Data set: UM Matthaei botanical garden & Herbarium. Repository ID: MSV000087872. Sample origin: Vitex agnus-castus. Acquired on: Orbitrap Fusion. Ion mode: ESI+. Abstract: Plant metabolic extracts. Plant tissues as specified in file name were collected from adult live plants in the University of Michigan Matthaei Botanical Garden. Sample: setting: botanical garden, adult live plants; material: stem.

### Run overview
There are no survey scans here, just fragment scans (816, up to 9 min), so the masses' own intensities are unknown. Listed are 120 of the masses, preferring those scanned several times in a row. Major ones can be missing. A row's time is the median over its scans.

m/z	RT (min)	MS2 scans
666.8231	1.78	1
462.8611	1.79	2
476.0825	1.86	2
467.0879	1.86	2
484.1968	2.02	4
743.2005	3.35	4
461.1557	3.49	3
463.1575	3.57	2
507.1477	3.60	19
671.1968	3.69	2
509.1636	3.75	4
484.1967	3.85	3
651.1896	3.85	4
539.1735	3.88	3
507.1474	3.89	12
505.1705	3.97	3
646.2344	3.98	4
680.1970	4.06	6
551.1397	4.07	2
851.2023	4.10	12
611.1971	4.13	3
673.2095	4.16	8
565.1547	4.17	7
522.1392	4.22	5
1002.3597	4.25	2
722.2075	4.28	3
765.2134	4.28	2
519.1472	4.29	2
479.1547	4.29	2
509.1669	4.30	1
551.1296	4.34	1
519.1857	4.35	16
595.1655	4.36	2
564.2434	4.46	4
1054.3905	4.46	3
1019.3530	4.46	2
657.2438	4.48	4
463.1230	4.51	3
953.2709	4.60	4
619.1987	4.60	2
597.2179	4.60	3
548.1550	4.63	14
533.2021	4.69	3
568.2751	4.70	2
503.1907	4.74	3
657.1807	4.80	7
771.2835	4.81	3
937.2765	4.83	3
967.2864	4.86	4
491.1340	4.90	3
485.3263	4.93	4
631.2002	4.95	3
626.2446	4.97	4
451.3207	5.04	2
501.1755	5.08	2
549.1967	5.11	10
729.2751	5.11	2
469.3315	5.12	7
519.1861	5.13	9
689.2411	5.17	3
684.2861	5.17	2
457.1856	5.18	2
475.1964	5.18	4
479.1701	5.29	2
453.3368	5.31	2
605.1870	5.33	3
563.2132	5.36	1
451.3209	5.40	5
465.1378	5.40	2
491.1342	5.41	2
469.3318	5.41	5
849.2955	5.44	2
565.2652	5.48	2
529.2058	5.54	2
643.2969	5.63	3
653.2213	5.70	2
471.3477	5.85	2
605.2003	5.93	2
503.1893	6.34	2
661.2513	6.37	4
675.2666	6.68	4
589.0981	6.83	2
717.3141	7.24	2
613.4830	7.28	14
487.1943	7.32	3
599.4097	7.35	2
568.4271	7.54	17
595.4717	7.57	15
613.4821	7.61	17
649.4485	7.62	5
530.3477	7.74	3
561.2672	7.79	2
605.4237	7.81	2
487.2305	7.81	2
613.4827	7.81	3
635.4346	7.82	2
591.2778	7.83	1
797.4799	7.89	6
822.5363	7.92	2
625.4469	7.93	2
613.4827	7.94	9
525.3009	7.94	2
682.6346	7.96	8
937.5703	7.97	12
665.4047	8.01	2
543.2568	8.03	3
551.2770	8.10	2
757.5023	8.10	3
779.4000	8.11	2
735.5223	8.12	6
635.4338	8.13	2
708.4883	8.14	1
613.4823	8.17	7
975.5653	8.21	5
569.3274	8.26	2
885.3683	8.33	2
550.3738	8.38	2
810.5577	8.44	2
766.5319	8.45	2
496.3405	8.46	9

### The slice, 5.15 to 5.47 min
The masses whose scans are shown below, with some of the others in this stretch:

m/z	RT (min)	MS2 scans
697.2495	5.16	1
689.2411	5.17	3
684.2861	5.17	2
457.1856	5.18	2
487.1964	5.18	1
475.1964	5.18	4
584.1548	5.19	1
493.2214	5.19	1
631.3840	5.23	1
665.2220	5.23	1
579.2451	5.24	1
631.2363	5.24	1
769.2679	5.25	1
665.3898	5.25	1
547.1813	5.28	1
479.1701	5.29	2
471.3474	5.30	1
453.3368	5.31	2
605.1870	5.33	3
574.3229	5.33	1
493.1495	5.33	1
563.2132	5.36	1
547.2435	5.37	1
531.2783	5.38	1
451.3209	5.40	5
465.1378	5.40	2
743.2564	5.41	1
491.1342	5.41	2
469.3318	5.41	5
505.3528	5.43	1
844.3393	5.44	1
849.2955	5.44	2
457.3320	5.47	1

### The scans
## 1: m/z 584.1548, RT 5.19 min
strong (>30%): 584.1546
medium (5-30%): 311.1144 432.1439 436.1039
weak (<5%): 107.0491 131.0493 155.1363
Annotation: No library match. Tentative formulas, best first: C32H26NO10+, score 0.44.

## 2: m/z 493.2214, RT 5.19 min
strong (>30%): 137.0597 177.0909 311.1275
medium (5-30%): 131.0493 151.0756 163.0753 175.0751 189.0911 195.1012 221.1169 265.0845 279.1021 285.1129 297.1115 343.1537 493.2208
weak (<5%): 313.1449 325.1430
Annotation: Best ion formula, uncertain: C29H33O7+. (p = 0.65).
Assigned peaks: 131.0493 C9H7O+; 137.0597 C8H9O2+; 151.0756 C9H11O2+; 163.0753 C10H11O2+; 175.0751 C11H11O2+; 177.0909 C11H13O2+; 189.0911 C12H13O2+; 195.1012 C11H15O3+; 221.1169 C13H17O3+; 279.1021 C18H15O3+; 285.1129 C17H17O4+; 297.1115 C18H17O4+; 311.1275 C19H19O4+; 313.1449 C19H21O4+; 325.1430 C20H21O4+; 343.1537 C20H23O5+; 493.2208 precursor

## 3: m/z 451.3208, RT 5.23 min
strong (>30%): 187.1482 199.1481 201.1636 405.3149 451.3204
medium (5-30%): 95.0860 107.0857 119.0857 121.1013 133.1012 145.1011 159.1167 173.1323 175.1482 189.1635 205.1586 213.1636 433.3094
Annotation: The ion is C30H43O3+. (p = 1.00). Likely class: Prenol lipids.
Assigned peaks: 95.0860 C7H11+; 107.0857 C8H11+; 119.0857 C9H11+; 121.1013 C9H13+; 133.1012 C10H13+; 145.1011 C11H13+; 159.1167 C12H15+; 173.1323 C13H17+; 175.1482 C13H19+; 187.1482 C14H19+; 189.1635 C14H21+; 199.1481 C15H19+; 201.1636 C15H21+; 205.1586 C14H21O+; 213.1636 C16H21+; 405.3149 C29H41O+ (loss of CH2O2); 433.3094 C30H41O2+ (loss of H2O); 451.3204 precursor

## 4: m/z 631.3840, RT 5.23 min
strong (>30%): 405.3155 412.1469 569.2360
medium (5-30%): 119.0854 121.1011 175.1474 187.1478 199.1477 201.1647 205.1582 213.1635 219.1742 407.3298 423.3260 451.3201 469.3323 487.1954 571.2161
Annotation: Best ion formula, uncertain: C36H55O9+. (p = 0.83).
Assigned peaks: 119.0854 C9H11+; 121.1011 C9H13+; 175.1474 C13H19+; 187.1478 C14H19+; 199.1477 C15H19+; 201.1647 C15H21+; 205.1582 C14H21O+; 213.1635 C16H21+; 219.1742 C15H23O+; 405.3155 C29H41O+; 407.3298 C29H43O+; 423.3260 C29H43O2+; 451.3201 C30H43O3+; 469.3323 C30H45O4+

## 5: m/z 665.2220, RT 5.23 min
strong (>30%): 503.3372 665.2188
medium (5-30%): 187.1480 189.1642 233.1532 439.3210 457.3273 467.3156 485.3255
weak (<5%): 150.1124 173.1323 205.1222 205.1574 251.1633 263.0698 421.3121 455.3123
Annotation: Best ion formula, uncertain: C33H38NaO13+. Another ion of the same compound would help confirm this.

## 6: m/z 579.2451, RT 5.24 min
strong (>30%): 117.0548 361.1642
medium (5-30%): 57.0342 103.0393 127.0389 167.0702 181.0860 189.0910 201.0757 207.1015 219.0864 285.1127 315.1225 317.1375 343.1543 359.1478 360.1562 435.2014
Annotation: Best ion formula, uncertain: C29H39O12+. (p = 0.63).
Assigned peaks: 57.0342 C3H5O+; 103.0393 C4H7O3+; 117.0548 C5H9O3+; 127.0389 C6H7O3+; 167.0702 C9H11O3+; 181.0860 C10H13O3+; 189.0910 C12H13O2+; 201.0757 C9H13O5+; 207.1015 C12H15O3+; 219.0864 C9H15O6+; 285.1127 C17H17O4+; 315.1225 C18H19O5+; 317.1375 C18H21O5+; 343.1543 C20H23O5+; 359.1478 C20H23O6+; 360.1562 C20H24O6+•; 361.1642 C20H25O6+; 435.2014 C23H31O8+

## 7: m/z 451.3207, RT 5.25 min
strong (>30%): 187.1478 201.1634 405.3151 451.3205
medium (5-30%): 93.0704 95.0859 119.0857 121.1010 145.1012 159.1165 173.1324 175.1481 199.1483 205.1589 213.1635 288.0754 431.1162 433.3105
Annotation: The ion is C30H43O3+. (p = 1.00). Likely class: Prenol lipids.
Assigned peaks: 93.0704 C7H9+; 95.0859 C7H11+; 119.0857 C9H11+; 121.1010 C9H13+; 145.1012 C11H13+; 159.1165 C12H15+; 173.1324 C13H17+; 175.1481 C13H19+; 187.1478 C14H19+; 199.1483 C15H19+; 201.1634 C15H21+; 205.1589 C14H21O+; 213.1635 C16H21+; 405.3151 C29H41O+ (loss of CH2O2); 433.3105 C30H41O2+ (loss of H2O); 451.3205 precursor

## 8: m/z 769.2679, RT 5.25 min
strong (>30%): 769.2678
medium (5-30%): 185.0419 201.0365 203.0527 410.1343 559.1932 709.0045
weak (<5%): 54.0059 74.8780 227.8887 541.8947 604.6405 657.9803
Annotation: Likely formula C37H46O16 ([M+Na]+, ion C37H46NaO16+). (p = 0.89). Likely class: Lignan glycosides.
Assigned peaks: 185.0419 C6H10NaO5+; 201.0365 C6H10NaO6+; 203.0527 C6H12NaO6+; 559.1932 C30H32NaO9+; 769.2678 precursor

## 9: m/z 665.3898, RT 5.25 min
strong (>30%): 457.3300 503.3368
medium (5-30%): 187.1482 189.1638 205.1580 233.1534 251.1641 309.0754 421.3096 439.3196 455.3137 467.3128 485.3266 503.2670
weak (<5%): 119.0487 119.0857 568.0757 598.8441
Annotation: Likely formula C36H56O11 ([M+H]+, ion C36H57O11+). (p = 0.97). Likely class: Prenol lipids.
Assigned peaks: 119.0487 C8H7O+; 119.0857 C9H11+; 187.1482 C14H19+; 189.1638 C14H21+; 205.1580 C14H21O+; 233.1534 C15H21O2+; 251.1641 C15H23O3+; 309.0754 C18H13O5+; 421.3096 C29H41O2+; 439.3196 C29H43O3+; 455.3137 C29H43O4+; 457.3300 C29H45O4+; 485.3266 C30H45O5+; 503.2670 C28H39O8+; 503.3368 C30H47O6+

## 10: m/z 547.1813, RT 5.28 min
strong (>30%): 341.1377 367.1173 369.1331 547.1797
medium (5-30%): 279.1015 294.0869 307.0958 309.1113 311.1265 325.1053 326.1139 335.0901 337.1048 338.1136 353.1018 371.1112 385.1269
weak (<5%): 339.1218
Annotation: Best ion formula, uncertain: C27H31O12+. (p = 0.78).
Assigned peaks: 279.1015 C18H15O3+; 307.0958 C19H15O4+; 309.1113 C19H17O4+; 311.1265 C19H19O4+; 326.1139 C19H18O5+•; 335.0901 C20H15O5+; 338.1136 C20H18O5+•; 339.1218 C20H19O5+; 341.1377 C20H21O5+; 353.1018 C20H17O6+; 367.1173 C21H19O6+; 369.1331 C21H21O6+; 371.1112 C20H19O7+; 385.1269 C21H21O7+; 547.1797 precursor

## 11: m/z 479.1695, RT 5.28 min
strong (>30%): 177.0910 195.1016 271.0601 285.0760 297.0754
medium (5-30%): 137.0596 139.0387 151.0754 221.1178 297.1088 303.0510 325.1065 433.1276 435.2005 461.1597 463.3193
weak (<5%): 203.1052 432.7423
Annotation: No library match. Tentative formulas, best first: C27H27O8+, score 0.87. If C27H27O8+: fragments: 461.1597 C27H25O7+, 433.1276 C25H21O7+, 325.1065 C19H17O5+, 303.0510 C15H11O7+, 297.0754 C17H13O5+, 285.0760 C16H13O5+, 271.0601 C15H11O5+, 221.1178 C13H17O3+, 195.1016 C11H15O3+, 177.0910 C11H13O2+, 151.0754 C9H11O2+, 139.0387 C7H7O3+, 137.0596 C8H9O2+. Losses from the precursor: H2O to 461.1597.

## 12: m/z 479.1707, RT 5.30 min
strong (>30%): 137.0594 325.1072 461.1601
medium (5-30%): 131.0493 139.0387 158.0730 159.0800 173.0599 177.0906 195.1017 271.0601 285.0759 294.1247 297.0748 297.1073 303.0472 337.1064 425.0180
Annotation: Best ion formula, uncertain: C27H27O8+. (p = 0.59).
Assigned peaks: 131.0493 C9H7O+; 137.0594 C8H9O2+; 139.0387 C7H7O3+; 159.0800 C11H11O+; 173.0599 C11H9O2+; 177.0906 C11H13O2+; 195.1017 C11H15O3+; 271.0601 C15H11O5+; 285.0759 C16H13O5+; 294.1247 C19H18O3+•; 297.0748 C17H13O5+; 325.1072 C19H17O5+; 337.1064 C20H17O5+; 461.1601 C27H25O7+ (loss of H2O)

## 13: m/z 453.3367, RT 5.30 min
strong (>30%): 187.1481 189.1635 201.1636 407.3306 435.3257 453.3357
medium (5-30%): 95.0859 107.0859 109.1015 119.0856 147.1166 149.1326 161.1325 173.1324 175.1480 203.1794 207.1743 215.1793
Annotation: The ion is C30H45O3+. (p = 1.00). Likely class: Prenol lipids.
Assigned peaks: 95.0859 C7H11+; 107.0859 C8H11+; 109.1015 C8H13+; 119.0856 C9H11+; 147.1166 C11H15+; 149.1326 C11H17+; 161.1325 C12H17+; 173.1324 C13H17+; 175.1480 C13H19+; 187.1481 C14H19+; 189.1635 C14H21+; 201.1636 C15H21+; 203.1794 C15H23+; 207.1743 C14H23O+; 215.1793 C16H23+; 407.3306 C29H43O+ (loss of CH2O2); 435.3257 C30H43O2+ (loss of H2O); 453.3357 precursor

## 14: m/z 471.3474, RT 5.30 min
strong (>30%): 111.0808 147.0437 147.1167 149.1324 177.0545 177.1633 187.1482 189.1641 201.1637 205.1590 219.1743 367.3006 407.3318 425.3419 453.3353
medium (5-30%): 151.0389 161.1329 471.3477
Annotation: The ion is C30H47O4+. (p = 1.00).
Assigned peaks: 111.0808 C7H11O+; 147.0437 C9H7O2+; 147.1167 C11H15+; 149.1324 C11H17+; 151.0389 C8H7O3+; 161.1329 C12H17+; 177.0545 C10H9O3+; 177.1633 C13H21+; 187.1482 C14H19+; 189.1641 C14H21+; 201.1637 C15H21+; 205.1590 C14H21O+; 219.1743 C15H23O+; 367.3006 C26H39O+; 407.3318 C29H43O+ (loss of CH2O2 + H2O); 425.3419 C29H45O2+ (loss of CH2O2); 453.3353 C30H45O3+ (loss of H2O); 471.3477 precursor

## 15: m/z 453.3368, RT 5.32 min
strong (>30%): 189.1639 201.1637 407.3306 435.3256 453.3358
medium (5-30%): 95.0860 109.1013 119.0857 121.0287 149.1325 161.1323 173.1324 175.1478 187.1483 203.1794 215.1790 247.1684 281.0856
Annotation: The ion is C30H45O3+. (p = 1.00). Likely class: Prenol lipids.
Assigned peaks: 95.0860 C7H11+; 109.1013 C8H13+; 119.0857 C9H11+; 121.0287 C7H5O2+; 149.1325 C11H17+; 161.1323 C12H17+; 173.1324 C13H17+; 175.1478 C13H19+; 187.1483 C14H19+; 189.1639 C14H21+; 201.1637 C15H21+; 203.1794 C15H23+; 215.1790 C16H23+; 247.1684 C16H23O2+; 407.3306 C29H43O+ (loss of CH2O2); 435.3256 C30H43O2+ (loss of H2O); 453.3358 precursor

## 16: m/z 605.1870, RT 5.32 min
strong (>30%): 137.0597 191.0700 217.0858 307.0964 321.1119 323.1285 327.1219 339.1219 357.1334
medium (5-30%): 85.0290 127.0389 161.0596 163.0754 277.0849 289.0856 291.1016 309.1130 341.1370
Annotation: Likely formula C29H32O14 ([M+H]+, ion C29H33O14+). (p = 0.83).
Assigned peaks: 85.0290 C4H5O2+; 127.0389 C6H7O3+; 137.0597 C8H9O2+; 161.0596 C10H9O2+; 163.0754 C10H11O2+; 191.0700 C11H11O3+; 217.0858 C13H13O3+; 277.0849 C18H13O3+; 289.0856 C19H13O3+; 291.1016 C19H15O3+; 307.0964 C19H15O4+; 309.1130 C19H17O4+; 321.1119 C20H17O4+; 323.1285 C20H19O4+; 327.1219 C19H19O5+; 339.1219 C20H19O5+; 341.1370 C20H21O5+; 357.1334 C20H21O6+

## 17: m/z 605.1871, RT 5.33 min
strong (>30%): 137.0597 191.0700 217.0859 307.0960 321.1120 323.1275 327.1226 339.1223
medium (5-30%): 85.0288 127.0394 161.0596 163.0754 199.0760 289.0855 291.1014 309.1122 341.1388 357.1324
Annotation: Likely formula C29H32O14 ([M+H]+, ion C29H33O14+). (p = 0.83).
Assigned peaks: 85.0288 C4H5O2+; 127.0394 C6H7O3+; 137.0597 C8H9O2+; 161.0596 C10H9O2+; 163.0754 C10H11O2+; 191.0700 C11H11O3+; 199.0760 C13H11O2+; 217.0859 C13H13O3+; 289.0855 C19H13O3+; 291.1014 C19H15O3+; 307.0960 C19H15O4+; 309.1122 C19H17O4+; 321.1120 C20H17O4+; 323.1275 C20H19O4+; 327.1226 C19H19O5+; 339.1223 C20H19O5+; 341.1388 C20H21O5+; 357.1324 C20H21O6+

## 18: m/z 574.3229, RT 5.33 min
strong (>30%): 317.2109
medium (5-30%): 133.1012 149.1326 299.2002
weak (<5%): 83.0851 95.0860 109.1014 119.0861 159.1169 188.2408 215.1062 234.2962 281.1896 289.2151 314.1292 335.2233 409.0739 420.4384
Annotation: Likely formula C28H44O11 ([M+NH4]+, ion C28H48NO11+). (p = 0.96).
Assigned peaks: 133.1012 C10H13+; 149.1326 C11H17+; 281.1896 C20H25O+; 299.2002 C20H27O2+; 317.2109 C20H29O3+

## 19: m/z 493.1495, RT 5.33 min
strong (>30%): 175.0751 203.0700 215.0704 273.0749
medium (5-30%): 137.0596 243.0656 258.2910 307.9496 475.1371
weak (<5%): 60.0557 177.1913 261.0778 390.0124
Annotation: Best ion formula, uncertain: C27H25O9+. A better scan would help confirm this. (p = 0.71).
Assigned peaks: 137.0596 C8H9O2+; 175.0751 C11H11O2+; 203.0700 C12H11O3+; 215.0704 C13H11O3+; 243.0656 C14H11O4+; 273.0749 C15H13O5+; 475.1371 C27H23O8+ (loss of H2O)

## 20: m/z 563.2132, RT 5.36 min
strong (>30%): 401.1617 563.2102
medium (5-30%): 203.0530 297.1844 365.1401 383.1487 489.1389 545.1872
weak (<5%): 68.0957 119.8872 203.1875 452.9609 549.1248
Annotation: Best ion formula, uncertain: C28H35O12+. (p = 0.61).
Assigned peaks: 297.1844 C20H25O2+; 365.1401 C22H21O5+; 383.1487 C22H23O6+; 401.1617 C22H25O7+; 489.1389 C24H25O11+ (loss of C4H10O); 563.2102 precursor

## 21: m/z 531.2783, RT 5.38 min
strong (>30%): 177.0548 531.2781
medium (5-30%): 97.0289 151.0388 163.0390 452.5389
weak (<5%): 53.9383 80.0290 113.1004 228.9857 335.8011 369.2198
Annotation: Best ion formula, uncertain: C26H43O11+. A better scan would help confirm this. (p = 0.65).
Assigned peaks: 97.0289 C5H5O2+; 151.0388 C8H7O3+; 163.0390 C9H7O3+; 177.0548 C10H9O3+; 531.2781 precursor

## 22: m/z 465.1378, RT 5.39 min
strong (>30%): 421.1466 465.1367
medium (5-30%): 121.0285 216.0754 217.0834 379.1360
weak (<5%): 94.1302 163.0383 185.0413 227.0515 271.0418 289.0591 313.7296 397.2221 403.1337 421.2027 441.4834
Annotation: Likely formula C20H26O11 ([M+Na]+, ion C20H26NaO11+). (p = 0.95).
Candidates for C20H26O11 [M+Na]+, with the chance of each: CC=Cc1cc(OC)c(OC2OC(COC(=O)CC(=O)O)C(O)C(O)C2O)c(OC)c1 (in silico) (0.18); other (0.82)
Assigned peaks: 121.0285 C7H5O2+; 216.0754 C11H13NaO3+•; 217.0834 C11H14NaO3+; 271.0418 C9H12NaO8+; 379.1360 C17H24NaO8+ (loss of C3H2O3); 421.1466 C19H26NaO9+ (loss of CO2); 465.1367 precursor

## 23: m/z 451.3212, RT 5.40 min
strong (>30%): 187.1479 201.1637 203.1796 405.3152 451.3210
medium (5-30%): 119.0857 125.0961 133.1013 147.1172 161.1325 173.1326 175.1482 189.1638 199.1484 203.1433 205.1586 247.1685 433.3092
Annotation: The ion is C30H43O3+. (p = 1.00). Likely class: Prenol lipids.
Assigned peaks: 119.0857 C9H11+; 125.0961 C8H13O+; 133.1013 C10H13+; 147.1172 C11H15+; 161.1325 C12H17+; 173.1326 C13H17+; 175.1482 C13H19+; 187.1479 C14H19+; 189.1638 C14H21+; 199.1484 C15H19+; 201.1637 C15H21+; 203.1433 C14H19O+; 203.1796 C15H23+; 205.1586 C14H21O+; 247.1685 C16H23O2+; 405.3152 C29H41O+ (loss of CH2O2); 433.3092 C30H41O2+ (loss of H2O); 451.3210 precursor

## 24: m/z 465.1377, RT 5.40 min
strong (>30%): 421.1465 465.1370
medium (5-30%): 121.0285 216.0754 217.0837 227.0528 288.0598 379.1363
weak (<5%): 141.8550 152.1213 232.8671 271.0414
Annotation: Likely formula C20H26O11 ([M+Na]+, ion C20H26NaO11+). (p = 0.94).
Candidates for C20H26O11 [M+Na]+, with the chance of each: CC=Cc1cc(OC)c(OC2OC(COC(=O)CC(=O)O)C(O)C(O)C2O)c(OC)c1 (in silico) (0.18); other (0.82)
Assigned peaks: 121.0285 C7H5O2+; 216.0754 C11H13NaO3+•; 217.0837 C11H14NaO3+; 227.0528 C8H12NaO6+; 271.0414 C9H12NaO8+; 379.1363 C17H24NaO8+ (loss of C3H2O3); 421.1465 C19H26NaO9+ (loss of CO2); 465.1370 precursor

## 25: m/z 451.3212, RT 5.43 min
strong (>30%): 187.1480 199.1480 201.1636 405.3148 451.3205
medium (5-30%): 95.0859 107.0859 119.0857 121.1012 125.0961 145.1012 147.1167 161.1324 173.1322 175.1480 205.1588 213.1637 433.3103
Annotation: The ion is C30H43O3+. (p = 1.00). Likely class: Prenol lipids.
Assigned peaks: 95.0859 C7H11+; 107.0859 C8H11+; 119.0857 C9H11+; 121.1012 C9H13+; 125.0961 C8H13O+; 145.1012 C11H13+; 147.1167 C11H15+; 161.1324 C12H17+; 173.1322 C13H17+; 175.1480 C13H19+; 187.1480 C14H19+; 199.1480 C15H19+; 201.1636 C15H21+; 205.1588 C14H21O+; 213.1637 C16H21+; 405.3148 C29H41O+ (loss of CH2O2); 433.3103 C30H41O2+ (loss of H2O); 451.3205 precursor

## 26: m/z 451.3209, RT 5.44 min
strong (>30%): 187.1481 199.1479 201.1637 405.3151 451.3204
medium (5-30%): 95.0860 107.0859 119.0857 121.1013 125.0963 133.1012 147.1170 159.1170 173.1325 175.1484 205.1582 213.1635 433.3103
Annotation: The ion is C30H43O3+. (p = 1.00). Likely class: Prenol lipids.
Assigned peaks: 95.0860 C7H11+; 107.0859 C8H11+; 119.0857 C9H11+; 121.1013 C9H13+; 125.0963 C8H13O+; 133.1012 C10H13+; 147.1170 C11H15+; 159.1170 C12H15+; 173.1325 C13H17+; 175.1484 C13H19+; 187.1481 C14H19+; 199.1479 C15H19+; 201.1637 C15H21+; 205.1582 C14H21O+; 213.1635 C16H21+; 405.3151 C29H41O+ (loss of CH2O2); 433.3103 C30H41O2+ (loss of H2O); 451.3204 precursor

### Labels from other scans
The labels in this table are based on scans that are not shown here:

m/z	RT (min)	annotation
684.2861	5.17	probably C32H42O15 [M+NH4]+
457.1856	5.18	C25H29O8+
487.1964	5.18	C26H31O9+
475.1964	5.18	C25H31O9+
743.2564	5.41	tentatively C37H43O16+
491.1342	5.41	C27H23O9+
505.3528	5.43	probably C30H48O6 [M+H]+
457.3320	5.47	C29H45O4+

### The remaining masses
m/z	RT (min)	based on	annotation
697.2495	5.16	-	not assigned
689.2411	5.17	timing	probably [M+Na]+ of the molecule that gives 684.2861 (C32H42O15)
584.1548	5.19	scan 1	not assigned
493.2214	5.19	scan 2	tentatively C29H33O7+
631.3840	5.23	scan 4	tentatively C36H55O9+
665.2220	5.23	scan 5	tentatively C33H38NaO13+
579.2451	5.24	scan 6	tentatively C29H39O12+
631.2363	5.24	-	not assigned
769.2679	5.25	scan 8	probably C37H46O16 [M+Na]+
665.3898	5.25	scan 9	probably C36H56O11 [M+H]+
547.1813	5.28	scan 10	tentatively C27H31O12+
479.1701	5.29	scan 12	tentatively C27H27O8+
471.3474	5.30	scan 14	C30H47O4+
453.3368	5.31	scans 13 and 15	C30H45O3+
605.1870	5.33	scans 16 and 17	probably C29H32O14 [M+H]+
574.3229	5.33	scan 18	probably C28H44O11 [M+NH4]+
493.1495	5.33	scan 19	tentatively C27H25O9+
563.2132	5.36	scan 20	tentatively C28H35O12+
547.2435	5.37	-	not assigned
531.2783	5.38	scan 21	tentatively C26H43O11+
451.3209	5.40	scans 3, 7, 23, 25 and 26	C30H43O3+
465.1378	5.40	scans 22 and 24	probably C20H26O11 [M+Na]+
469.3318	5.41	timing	probably [M+H-2H2O]+ of the molecule that gives 505.3528 (C30H48O6)
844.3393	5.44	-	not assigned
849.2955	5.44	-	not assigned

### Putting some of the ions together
- At 5.17 min, 2 masses probably come from one molecule, C32H42O15: 684.2861 [M+NH4]+ and 689.2411 [M+Na]+.
- At 5.43 min, 2 masses probably come from one molecule, C30H48O6: 505.3528 [M+H]+ and 469.3318 [M+H-2H2O]+.